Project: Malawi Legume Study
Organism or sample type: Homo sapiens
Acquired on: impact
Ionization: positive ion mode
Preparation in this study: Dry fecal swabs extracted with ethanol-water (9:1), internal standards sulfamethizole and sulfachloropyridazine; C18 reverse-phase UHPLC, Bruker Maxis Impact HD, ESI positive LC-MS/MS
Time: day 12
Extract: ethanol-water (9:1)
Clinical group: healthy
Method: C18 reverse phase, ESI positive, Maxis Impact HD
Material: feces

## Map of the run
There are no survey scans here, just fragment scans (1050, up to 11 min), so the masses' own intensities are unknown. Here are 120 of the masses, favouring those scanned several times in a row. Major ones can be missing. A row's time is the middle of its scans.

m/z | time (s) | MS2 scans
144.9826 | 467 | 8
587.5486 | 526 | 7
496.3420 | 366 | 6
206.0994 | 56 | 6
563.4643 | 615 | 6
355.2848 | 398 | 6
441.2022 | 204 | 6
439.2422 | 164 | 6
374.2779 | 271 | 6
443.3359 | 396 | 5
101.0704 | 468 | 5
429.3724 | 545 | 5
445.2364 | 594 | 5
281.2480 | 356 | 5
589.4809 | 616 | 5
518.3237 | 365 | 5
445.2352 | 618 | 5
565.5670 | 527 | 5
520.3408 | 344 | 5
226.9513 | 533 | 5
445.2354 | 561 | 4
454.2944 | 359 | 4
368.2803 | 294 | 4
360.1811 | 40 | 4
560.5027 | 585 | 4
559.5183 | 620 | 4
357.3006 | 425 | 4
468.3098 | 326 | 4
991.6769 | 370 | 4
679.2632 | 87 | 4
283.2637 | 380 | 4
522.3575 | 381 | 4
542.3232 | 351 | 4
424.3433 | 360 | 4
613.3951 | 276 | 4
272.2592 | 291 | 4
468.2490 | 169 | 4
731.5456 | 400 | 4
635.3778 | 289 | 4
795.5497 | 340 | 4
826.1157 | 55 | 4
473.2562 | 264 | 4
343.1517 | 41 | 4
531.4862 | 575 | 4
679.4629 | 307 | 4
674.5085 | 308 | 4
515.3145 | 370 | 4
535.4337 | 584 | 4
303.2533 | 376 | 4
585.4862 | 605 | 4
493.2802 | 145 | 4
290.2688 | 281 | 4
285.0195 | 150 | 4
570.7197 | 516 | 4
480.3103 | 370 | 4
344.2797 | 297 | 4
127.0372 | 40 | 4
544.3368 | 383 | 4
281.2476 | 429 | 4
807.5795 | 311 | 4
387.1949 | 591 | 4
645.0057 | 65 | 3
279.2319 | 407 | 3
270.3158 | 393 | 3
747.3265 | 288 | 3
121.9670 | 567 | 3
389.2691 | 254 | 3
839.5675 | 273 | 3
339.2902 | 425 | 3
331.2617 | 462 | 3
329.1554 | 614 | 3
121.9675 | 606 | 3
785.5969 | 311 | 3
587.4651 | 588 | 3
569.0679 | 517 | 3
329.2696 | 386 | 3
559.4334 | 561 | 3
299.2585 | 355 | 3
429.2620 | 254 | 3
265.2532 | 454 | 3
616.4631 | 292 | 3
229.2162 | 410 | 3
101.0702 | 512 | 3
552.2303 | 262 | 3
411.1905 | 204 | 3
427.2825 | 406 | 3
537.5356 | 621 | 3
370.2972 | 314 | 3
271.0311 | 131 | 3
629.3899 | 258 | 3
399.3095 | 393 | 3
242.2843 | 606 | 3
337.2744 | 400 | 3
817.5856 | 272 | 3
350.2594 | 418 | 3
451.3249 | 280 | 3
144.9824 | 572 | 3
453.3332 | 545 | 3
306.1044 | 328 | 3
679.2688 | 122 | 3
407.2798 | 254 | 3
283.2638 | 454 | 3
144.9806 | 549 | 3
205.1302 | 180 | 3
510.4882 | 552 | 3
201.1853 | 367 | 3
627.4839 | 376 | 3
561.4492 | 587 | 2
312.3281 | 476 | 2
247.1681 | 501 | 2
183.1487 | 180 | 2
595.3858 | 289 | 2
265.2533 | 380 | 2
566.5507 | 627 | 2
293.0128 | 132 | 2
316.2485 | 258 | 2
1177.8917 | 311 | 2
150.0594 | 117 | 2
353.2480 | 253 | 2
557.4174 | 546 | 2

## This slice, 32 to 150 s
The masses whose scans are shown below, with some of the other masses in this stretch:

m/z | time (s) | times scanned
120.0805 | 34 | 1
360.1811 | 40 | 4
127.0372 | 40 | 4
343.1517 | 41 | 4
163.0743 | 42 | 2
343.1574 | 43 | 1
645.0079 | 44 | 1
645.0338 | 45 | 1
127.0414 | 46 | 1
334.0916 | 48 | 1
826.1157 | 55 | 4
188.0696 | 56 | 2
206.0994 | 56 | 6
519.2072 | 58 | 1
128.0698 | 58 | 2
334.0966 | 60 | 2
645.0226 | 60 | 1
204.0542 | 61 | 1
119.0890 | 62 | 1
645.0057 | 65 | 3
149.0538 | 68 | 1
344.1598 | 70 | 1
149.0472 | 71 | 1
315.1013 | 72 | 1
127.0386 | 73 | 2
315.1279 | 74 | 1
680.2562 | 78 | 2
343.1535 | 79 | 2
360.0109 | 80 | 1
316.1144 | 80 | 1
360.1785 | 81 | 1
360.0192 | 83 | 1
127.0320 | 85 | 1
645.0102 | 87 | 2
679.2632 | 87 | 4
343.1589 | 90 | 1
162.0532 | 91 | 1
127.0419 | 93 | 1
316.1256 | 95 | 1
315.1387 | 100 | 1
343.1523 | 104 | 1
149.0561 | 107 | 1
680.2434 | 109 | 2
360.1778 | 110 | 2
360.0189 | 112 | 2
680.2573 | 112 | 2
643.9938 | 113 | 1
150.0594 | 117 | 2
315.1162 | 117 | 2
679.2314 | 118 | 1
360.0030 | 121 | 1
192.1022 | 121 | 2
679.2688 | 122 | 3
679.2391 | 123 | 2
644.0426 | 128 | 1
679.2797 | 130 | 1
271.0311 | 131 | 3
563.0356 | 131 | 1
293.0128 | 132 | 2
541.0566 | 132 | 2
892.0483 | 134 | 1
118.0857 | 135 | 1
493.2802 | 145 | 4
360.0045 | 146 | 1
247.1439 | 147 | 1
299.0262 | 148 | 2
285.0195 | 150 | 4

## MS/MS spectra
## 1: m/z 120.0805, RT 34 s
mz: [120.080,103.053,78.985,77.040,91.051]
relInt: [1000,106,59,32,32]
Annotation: Ion formula probably C8H10N+. A better scan would help confirm this.

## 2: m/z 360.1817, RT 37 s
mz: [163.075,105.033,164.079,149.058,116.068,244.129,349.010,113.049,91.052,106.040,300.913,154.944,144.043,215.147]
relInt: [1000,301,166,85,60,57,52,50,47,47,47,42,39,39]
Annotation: [M+NH4]+ of C20H22O5; best candidate, uncertain: Di(propylene glycol) dibenzoate, CC(COCC(C)OC(=O)c1ccccc1)OC(=O)c1ccccc1. Class: Benzene and substituted derivatives.
Peak assignments:
  m/z 163.075 C10H11O2+
  m/z 105.033 C7H5O+
Chance of each structure for C20H22O5 [M+NH4]+:
  Di(propylene glycol) dibenzoate, CC(COCC(C)OC(=O)c1ccccc1)OC(=O)c1ccccc1: 60%
  2-(2-benzoyloxypropoxy)propyl benzoate, CC(COC(=O)c1ccccc1)OCC(C)OC(=O)c1ccccc1: 14%
  2-(1-benzoyloxypropan-2-yloxy)propyl benzoate, CC(COC(=O)c1ccccc1)OC(C)COC(=O)c1ccccc1: 6%
  3-(3-benzoyloxypropoxy)propyl benzoate, O=C(OCCCOCCCOC(=O)c1ccccc1)c1ccccc1: 4%
  not listed: 16%

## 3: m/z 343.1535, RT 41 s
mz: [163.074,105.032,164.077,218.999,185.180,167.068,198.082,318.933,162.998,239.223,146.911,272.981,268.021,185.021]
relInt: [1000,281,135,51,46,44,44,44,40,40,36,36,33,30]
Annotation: Tentatively Di(propylene glycol) dibenzoate, CC(COCC(C)OC(=O)c1ccccc1)OC(=O)c1ccccc1 or a related isomer (C20H22O5, [M+H]+). A better scan would help confirm this.
Peak assignments:
  m/z 163.074 C10H11O2+
Chance of each structure for C20H22O5 [M+H]+:
  Di(propylene glycol) dibenzoate, CC(COCC(C)OC(=O)c1ccccc1)OC(=O)c1ccccc1: 46%
  2-(2-benzoyloxypropoxy)propyl benzoate, CC(COC(=O)c1ccccc1)OCC(C)OC(=O)c1ccccc1: 8%
  3-(3-benzoyloxypropoxy)propyl benzoate, O=C(OCCCOCCCOC(=O)c1ccccc1)c1ccccc1: 6%
  not listed: 40%

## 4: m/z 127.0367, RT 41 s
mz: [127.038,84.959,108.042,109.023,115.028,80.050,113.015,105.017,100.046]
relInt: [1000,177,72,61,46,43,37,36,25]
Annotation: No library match. No formula scored well.

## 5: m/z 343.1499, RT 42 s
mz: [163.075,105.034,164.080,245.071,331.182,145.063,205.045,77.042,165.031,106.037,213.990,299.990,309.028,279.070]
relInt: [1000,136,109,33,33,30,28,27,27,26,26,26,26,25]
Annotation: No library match. Formula candidates: C15H23N2O7+ 0.13.

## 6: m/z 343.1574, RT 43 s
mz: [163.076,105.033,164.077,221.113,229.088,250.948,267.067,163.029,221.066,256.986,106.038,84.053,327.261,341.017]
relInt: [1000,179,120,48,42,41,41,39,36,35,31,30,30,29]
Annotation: Tentatively Di(propylene glycol) dibenzoate, CC(COCC(C)OC(=O)c1ccccc1)OC(=O)c1ccccc1 or a related isomer (C20H22O5, [M+H]+). A better scan would help confirm this.
Peak assignments:
  m/z 229.088 C14H13O3+
  m/z 163.076 C10H11O2+
  m/z 105.033 C7H5O+
Chance of each structure for C20H22O5 [M+H]+:
  Di(propylene glycol) dibenzoate, CC(COCC(C)OC(=O)c1ccccc1)OC(=O)c1ccccc1: 42%
  2-(2-benzoyloxypropoxy)propyl benzoate, CC(COC(=O)c1ccccc1)OCC(C)OC(=O)c1ccccc1: 7%
  3-(3-benzoyloxypropoxy)propyl benzoate, O=C(OCCCOCCCOC(=O)c1ccccc1)c1ccccc1: 5%
  not listed: 46%

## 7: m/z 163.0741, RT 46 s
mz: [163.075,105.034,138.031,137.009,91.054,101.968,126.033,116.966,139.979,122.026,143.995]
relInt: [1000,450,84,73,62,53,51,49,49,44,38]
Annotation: Likely formula C10H10O2 ([M+H]+, ion C10H11O2+). A better scan would help confirm this.
Peak assignments:
  m/z 163.075 precursor
  m/z 105.034 C7H5O+
  m/z 91.054 C7H7+
Chance of each structure for C10H10O2 [M+H]+:
  Benzoylacetone, CC(=O)CC(=O)c1ccccc1: 33%
  3-methyl-2,4-benzodioxepine, CC1OC=c2ccccc2=CO1: 11%
  Allyl benzoate, C=CCOC(=O)c1ccccc1: 10%
  not listed: 46%

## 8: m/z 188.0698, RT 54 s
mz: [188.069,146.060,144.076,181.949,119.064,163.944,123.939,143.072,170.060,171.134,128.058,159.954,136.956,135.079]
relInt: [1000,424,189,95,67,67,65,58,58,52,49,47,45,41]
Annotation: Ion formula probably C11H10NO2+.

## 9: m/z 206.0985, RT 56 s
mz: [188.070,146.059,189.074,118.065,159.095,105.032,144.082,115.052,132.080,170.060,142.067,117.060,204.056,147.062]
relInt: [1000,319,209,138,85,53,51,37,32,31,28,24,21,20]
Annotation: Ion formula probably C15H12N+. Possibly formed in the source. Much of the strong signal is not assigned to this ion.

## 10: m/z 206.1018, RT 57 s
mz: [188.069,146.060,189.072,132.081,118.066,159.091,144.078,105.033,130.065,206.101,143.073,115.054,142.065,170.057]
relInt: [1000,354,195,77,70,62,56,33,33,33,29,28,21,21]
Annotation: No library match. No formula scored well. Low-mass fragments fit 132.081 C9H10N+, 118.066 C8H8N+.

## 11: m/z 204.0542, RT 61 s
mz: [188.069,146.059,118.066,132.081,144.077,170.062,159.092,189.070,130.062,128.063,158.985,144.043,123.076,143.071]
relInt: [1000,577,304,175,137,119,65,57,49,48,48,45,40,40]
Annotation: Likely calcium adduct ion: CaC6H14NO4+.

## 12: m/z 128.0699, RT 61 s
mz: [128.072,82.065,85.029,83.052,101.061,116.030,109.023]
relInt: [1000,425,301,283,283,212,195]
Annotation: Ion formula probably C6H10NO2+.
Peak assignments:
  m/z 128.072 precursor
  m/z 101.061 C5H9O2+
  m/z 85.029 C4H5O2+
  m/z 82.065 C5H8N+

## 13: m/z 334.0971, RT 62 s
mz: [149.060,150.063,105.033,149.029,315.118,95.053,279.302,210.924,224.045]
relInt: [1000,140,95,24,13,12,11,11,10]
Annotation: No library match. No formula scored well.

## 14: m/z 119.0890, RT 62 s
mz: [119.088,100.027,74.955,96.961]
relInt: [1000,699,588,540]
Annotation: Ion formula probably C6H15S+.

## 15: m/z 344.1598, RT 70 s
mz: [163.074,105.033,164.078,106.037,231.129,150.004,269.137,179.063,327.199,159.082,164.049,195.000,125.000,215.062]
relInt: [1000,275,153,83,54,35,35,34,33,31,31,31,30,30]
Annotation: Ion formula probably C20H23O5+. What was isolated is the M+1 isotope of that ion.

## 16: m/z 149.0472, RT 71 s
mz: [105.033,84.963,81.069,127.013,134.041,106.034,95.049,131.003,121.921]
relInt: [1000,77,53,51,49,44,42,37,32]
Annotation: Ion formula probably C6H5N4O+. A better scan would help confirm this.

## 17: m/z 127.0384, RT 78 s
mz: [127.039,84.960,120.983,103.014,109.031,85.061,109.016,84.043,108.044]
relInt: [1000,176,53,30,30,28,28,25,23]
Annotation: Ion formula probably C6H7O3+. A better scan would help confirm this.

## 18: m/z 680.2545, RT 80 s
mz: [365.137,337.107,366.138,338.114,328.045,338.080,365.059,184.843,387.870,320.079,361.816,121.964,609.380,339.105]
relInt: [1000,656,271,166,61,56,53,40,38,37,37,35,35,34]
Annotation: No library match. Formula candidates: C32H42NO15+ 0.15.

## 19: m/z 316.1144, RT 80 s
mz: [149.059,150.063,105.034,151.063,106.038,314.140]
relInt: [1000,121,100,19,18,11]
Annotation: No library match. Formula candidates: C12H18N3O7+ 0.23.

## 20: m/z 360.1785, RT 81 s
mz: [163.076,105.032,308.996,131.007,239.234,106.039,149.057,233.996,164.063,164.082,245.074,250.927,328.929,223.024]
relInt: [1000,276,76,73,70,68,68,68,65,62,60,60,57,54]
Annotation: Ion formula probably C20H26NO5+. A better scan would help confirm this.
Peak assignments:
  m/z 163.076 C10H11O2+

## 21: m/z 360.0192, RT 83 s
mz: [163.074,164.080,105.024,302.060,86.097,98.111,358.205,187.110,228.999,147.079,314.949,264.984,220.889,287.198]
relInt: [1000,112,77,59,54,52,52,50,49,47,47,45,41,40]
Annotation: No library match. Formula candidates: C11H15NNaO7S2+ 0.16. Low-mass fragments fit 86.097 C5H12N+.

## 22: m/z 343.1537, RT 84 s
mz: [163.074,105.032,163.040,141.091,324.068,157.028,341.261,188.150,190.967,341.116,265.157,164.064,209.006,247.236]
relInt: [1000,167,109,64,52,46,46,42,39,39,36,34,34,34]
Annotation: [M+H]+ of C20H22O5; best candidate, uncertain: Di(propylene glycol) dibenzoate, CC(COCC(C)OC(=O)c1ccccc1)OC(=O)c1ccccc1. A better scan would help confirm this.
Peak assignments:
  m/z 163.074 C10H11O2+
  m/z 163.040 C9H7O3+
  m/z 141.091 C8H13O2+
Chance of each structure for C20H22O5 [M+H]+:
  Di(propylene glycol) dibenzoate, CC(COCC(C)OC(=O)c1ccccc1)OC(=O)c1ccccc1: 57%
  2-(2-benzoyloxypropoxy)propyl benzoate, CC(COC(=O)c1ccccc1)OCC(C)OC(=O)c1ccccc1: 10%
  3-(3-benzoyloxypropoxy)propyl benzoate, O=C(OCCCOCCCOC(=O)c1ccccc1)c1ccccc1: 9%
  2-(1-benzoyloxypropan-2-yloxy)propyl benzoate, CC(COC(=O)c1ccccc1)OC(C)COC(=O)c1ccccc1: 8%
  not listed: 16%

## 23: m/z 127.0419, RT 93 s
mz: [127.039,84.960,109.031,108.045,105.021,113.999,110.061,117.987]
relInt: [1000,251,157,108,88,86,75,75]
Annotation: Likely inorganic or metal-containing ion. A better scan would help confirm this.

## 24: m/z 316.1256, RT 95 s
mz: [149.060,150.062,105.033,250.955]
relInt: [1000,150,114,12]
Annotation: Likely Diethylene glycol dibenzoate, O=C(OCCOCCOC(=O)c1ccccc1)c1ccccc1 (C18H18O5, [M+H]+). What was isolated is the M+1 isotope of that ion.

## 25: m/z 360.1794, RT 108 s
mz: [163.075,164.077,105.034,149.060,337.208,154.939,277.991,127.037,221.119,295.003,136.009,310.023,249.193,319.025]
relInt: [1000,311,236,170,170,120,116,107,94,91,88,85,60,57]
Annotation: [M+NH4]+ of C20H22O5; best candidate, uncertain: Di(propylene glycol) dibenzoate, CC(COCC(C)OC(=O)c1ccccc1)OC(=O)c1ccccc1. A better scan would help confirm this.
Peak assignments:
  m/z 221.119 C13H17O3+
  m/z 163.075 C10H11O2+
  m/z 149.060 C9H9O2+
  m/z 105.034 C7H5O+
Chance of each structure for C20H22O5 [M+NH4]+:
  Di(propylene glycol) dibenzoate, CC(COCC(C)OC(=O)c1ccccc1)OC(=O)c1ccccc1: 53%
  2-(2-benzoyloxypropoxy)propyl benzoate, CC(COC(=O)c1ccccc1)OCC(C)OC(=O)c1ccccc1: 9%
  2-(1-benzoyloxypropan-2-yloxy)propyl benzoate, CC(COC(=O)c1ccccc1)OC(C)COC(=O)c1ccccc1: 4%
  3-(3-benzoyloxypropoxy)propyl benzoate, O=C(OCCCOCCCOC(=O)c1ccccc1)c1ccccc1: 3%
  not listed: 31%

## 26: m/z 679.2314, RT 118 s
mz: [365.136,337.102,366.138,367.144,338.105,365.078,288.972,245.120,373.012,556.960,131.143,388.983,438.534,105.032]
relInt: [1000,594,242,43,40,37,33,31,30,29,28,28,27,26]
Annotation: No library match. Formula candidates: C26H39N4O17+ 0.13.

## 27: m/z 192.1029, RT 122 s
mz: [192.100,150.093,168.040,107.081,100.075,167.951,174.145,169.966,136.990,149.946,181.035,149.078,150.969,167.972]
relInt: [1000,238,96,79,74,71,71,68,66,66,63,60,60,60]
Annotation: Composition C11H14NO2+; not identified further. A better scan would help confirm this.

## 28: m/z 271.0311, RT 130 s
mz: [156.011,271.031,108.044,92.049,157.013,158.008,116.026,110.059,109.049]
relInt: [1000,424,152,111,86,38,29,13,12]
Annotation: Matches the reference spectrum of sulfamethizole. Formula C9H10N4O2S2, ion [M+H]+, structure Nc1ccc(S(=O)(=O)Nc2nnc(C)s2)cc1.
Peak assignments:
  m/z 271.031 precursor
  m/z 156.011 C6H6NO2S+ from *S(=O)(=O)c1ccc(N)cc1
  m/z 108.044 C6H6NO+
  m/z 92.049 C6H6N+ from *c1ccc(N)cc1

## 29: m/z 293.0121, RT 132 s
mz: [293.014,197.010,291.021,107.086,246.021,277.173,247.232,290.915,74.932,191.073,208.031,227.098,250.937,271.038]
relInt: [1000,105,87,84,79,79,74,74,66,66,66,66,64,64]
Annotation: Appears at about the same time as scan 28, and together they fit one molecule, C9H10N4O2S2, as [M+H]+ there and [M+Na]+ here. That would make the ion C9H10N4NaO2S2+.

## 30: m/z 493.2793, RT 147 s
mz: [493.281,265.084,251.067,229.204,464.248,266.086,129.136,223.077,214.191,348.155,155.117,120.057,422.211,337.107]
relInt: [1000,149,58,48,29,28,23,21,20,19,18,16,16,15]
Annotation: Tentatively O=C1C2c3cc(ccc3OC2c2ccc(O)cc2)C2CC(O)=NCCCN1CCCCNCCCN2 or a related isomer (C28H36N4O4, [M+H]+). A better scan would help confirm this.
Peak assignments:
  m/z 493.281 precursor
  m/z 223.077 C15H11O2+
  m/z 214.191 C11H24N3O+
  m/z 155.117 C8H15N2O+
  m/z 120.057 C6H6N3+
Chance of each structure for C28H36N4O4 [M+H]+:
  O=C1C2c3cc(ccc3OC2c2ccc(O)cc2)C2CC(O)=NCCCN1CCCCNCCCN2: 34%
  O=C1CC2NCCCNCCCCN(CCCN1)C(=O)C1c3c(cccc32)OC1c1ccc(O)cc1: 10%
  O=C1CC2NCCCNCCCCN(CCCN1)C(=O)C=Cc1ccc(O)c(c1)Oc1ccc2cc1: 5%
  not listed: 51%

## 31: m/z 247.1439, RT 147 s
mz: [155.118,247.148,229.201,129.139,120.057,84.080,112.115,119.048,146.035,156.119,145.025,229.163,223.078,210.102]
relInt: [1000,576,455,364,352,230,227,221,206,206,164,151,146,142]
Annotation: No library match. No formula scored well. Low-mass fragments fit 129.139 C7H17N2+, 84.080 C5H10N+. Often a marker: 84.080 (lysine or pipecolate immonium); isomers are possible.

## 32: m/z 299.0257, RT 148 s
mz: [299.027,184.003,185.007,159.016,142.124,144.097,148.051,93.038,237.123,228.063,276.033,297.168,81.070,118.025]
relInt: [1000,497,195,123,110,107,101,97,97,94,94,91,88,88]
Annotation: Ion formula probably C10H11N4O3S2+. A better scan would help confirm this.

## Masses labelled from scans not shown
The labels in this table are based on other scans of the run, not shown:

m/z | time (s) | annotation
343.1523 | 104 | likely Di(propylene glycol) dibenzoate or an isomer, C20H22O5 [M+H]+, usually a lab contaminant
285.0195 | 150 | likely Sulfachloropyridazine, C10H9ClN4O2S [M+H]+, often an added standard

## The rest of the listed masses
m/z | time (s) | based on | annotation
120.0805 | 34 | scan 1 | tentatively C8H10N+
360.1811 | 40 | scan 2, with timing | probably [M+NH4]+ of the molecule that gives 343.1517 (tentatively Di(propylene glycol) dibenzoate or an isomer), usually a lab contaminant
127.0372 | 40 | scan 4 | unknown
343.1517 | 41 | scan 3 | tentatively Di(propylene glycol) dibenzoate or an isomer, C20H22O5 [M+H]+, usually a lab contaminant
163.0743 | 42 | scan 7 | probably C10H10O2 [M+H]+
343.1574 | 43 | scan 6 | tentatively Di(propylene glycol) dibenzoate or an isomer, C20H22O5 [M+H]+, usually a lab contaminant
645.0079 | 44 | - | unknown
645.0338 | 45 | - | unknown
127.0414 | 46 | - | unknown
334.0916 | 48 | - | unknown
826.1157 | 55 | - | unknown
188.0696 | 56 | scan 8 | tentatively C11H10NO2+
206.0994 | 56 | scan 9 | tentatively C15H12N+ (the spectrum may be mixed)
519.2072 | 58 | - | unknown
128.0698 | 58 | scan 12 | tentatively C6H10NO2+
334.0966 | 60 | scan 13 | unknown
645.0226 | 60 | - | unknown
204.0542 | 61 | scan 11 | probably a calcium adduct ion
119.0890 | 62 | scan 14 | tentatively C6H15S+
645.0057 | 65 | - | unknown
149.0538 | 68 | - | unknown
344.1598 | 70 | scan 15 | perhaps an isotope peak of C20H23O5+
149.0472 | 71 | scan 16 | tentatively C6H5N4O+
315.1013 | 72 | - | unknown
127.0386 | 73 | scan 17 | tentatively C6H7O3+
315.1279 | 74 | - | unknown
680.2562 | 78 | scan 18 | unknown
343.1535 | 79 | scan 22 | tentatively Di(propylene glycol) dibenzoate, C20H22O5 [M+H]+, usually a lab contaminant
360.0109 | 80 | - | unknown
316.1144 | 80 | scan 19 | unknown
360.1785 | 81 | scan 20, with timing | probably [M+NH4]+ of the molecule that gives 343.1535 (tentatively Di(propylene glycol) dibenzoate), usually a lab contaminant
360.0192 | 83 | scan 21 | unknown
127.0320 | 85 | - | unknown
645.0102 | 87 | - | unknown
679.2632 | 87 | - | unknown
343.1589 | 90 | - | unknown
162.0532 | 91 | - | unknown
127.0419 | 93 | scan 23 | probably an inorganic or metal-containing ion
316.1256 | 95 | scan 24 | perhaps an isotope peak of C18H19O5+
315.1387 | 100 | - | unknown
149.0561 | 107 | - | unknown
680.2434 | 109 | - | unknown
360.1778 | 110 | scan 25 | tentatively Di(propylene glycol) dibenzoate, C20H22O5 [M+NH4]+, usually a lab contaminant
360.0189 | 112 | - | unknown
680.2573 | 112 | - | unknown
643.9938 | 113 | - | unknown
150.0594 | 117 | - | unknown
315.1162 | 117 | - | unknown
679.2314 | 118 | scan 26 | unknown
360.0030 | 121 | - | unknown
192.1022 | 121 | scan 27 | probably C11H14NO2+
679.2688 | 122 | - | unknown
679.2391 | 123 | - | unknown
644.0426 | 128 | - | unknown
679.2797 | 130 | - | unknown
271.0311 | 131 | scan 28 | putatively sulfamethizole, C9H10N4O2S2 [M+H]+, often an added standard
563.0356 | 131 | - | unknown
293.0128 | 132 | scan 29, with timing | probably [M+Na]+ of the molecule that gives 271.0311 (putatively sulfamethizole), often an added standard
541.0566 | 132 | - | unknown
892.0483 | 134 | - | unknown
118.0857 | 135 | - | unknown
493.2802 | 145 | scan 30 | tentatively O=C1C2c3cc(ccc3OC2c2ccc(O)cc2)C2CC(O)=NCCCN1CCCCNCCCN2 or an isomer, C28H36N4O4 [M+H]+
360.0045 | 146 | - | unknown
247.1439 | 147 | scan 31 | unknown
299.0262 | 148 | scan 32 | tentatively C10H11N4O3S2+

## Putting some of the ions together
- At 41 s, 2 masses probably come from one molecule, tentatively Di(propylene glycol) dibenzoate or an isomer (C20H22O5), usually a lab contaminant: 343.1517 [M+H]+ and 360.1811 [M+NH4]+.
- At 79 s, 2 masses probably come from one molecule, tentatively Di(propylene glycol) dibenzoate (C20H22O5), usually a lab contaminant: 343.1535 [M+H]+ and 360.1785 [M+NH4]+.
- At 131 s, 2 masses probably come from one molecule, putatively sulfamethizole (C9H10N4O2S2), often an added standard: 271.0311 [M+H]+ and 293.0128 [M+Na]+.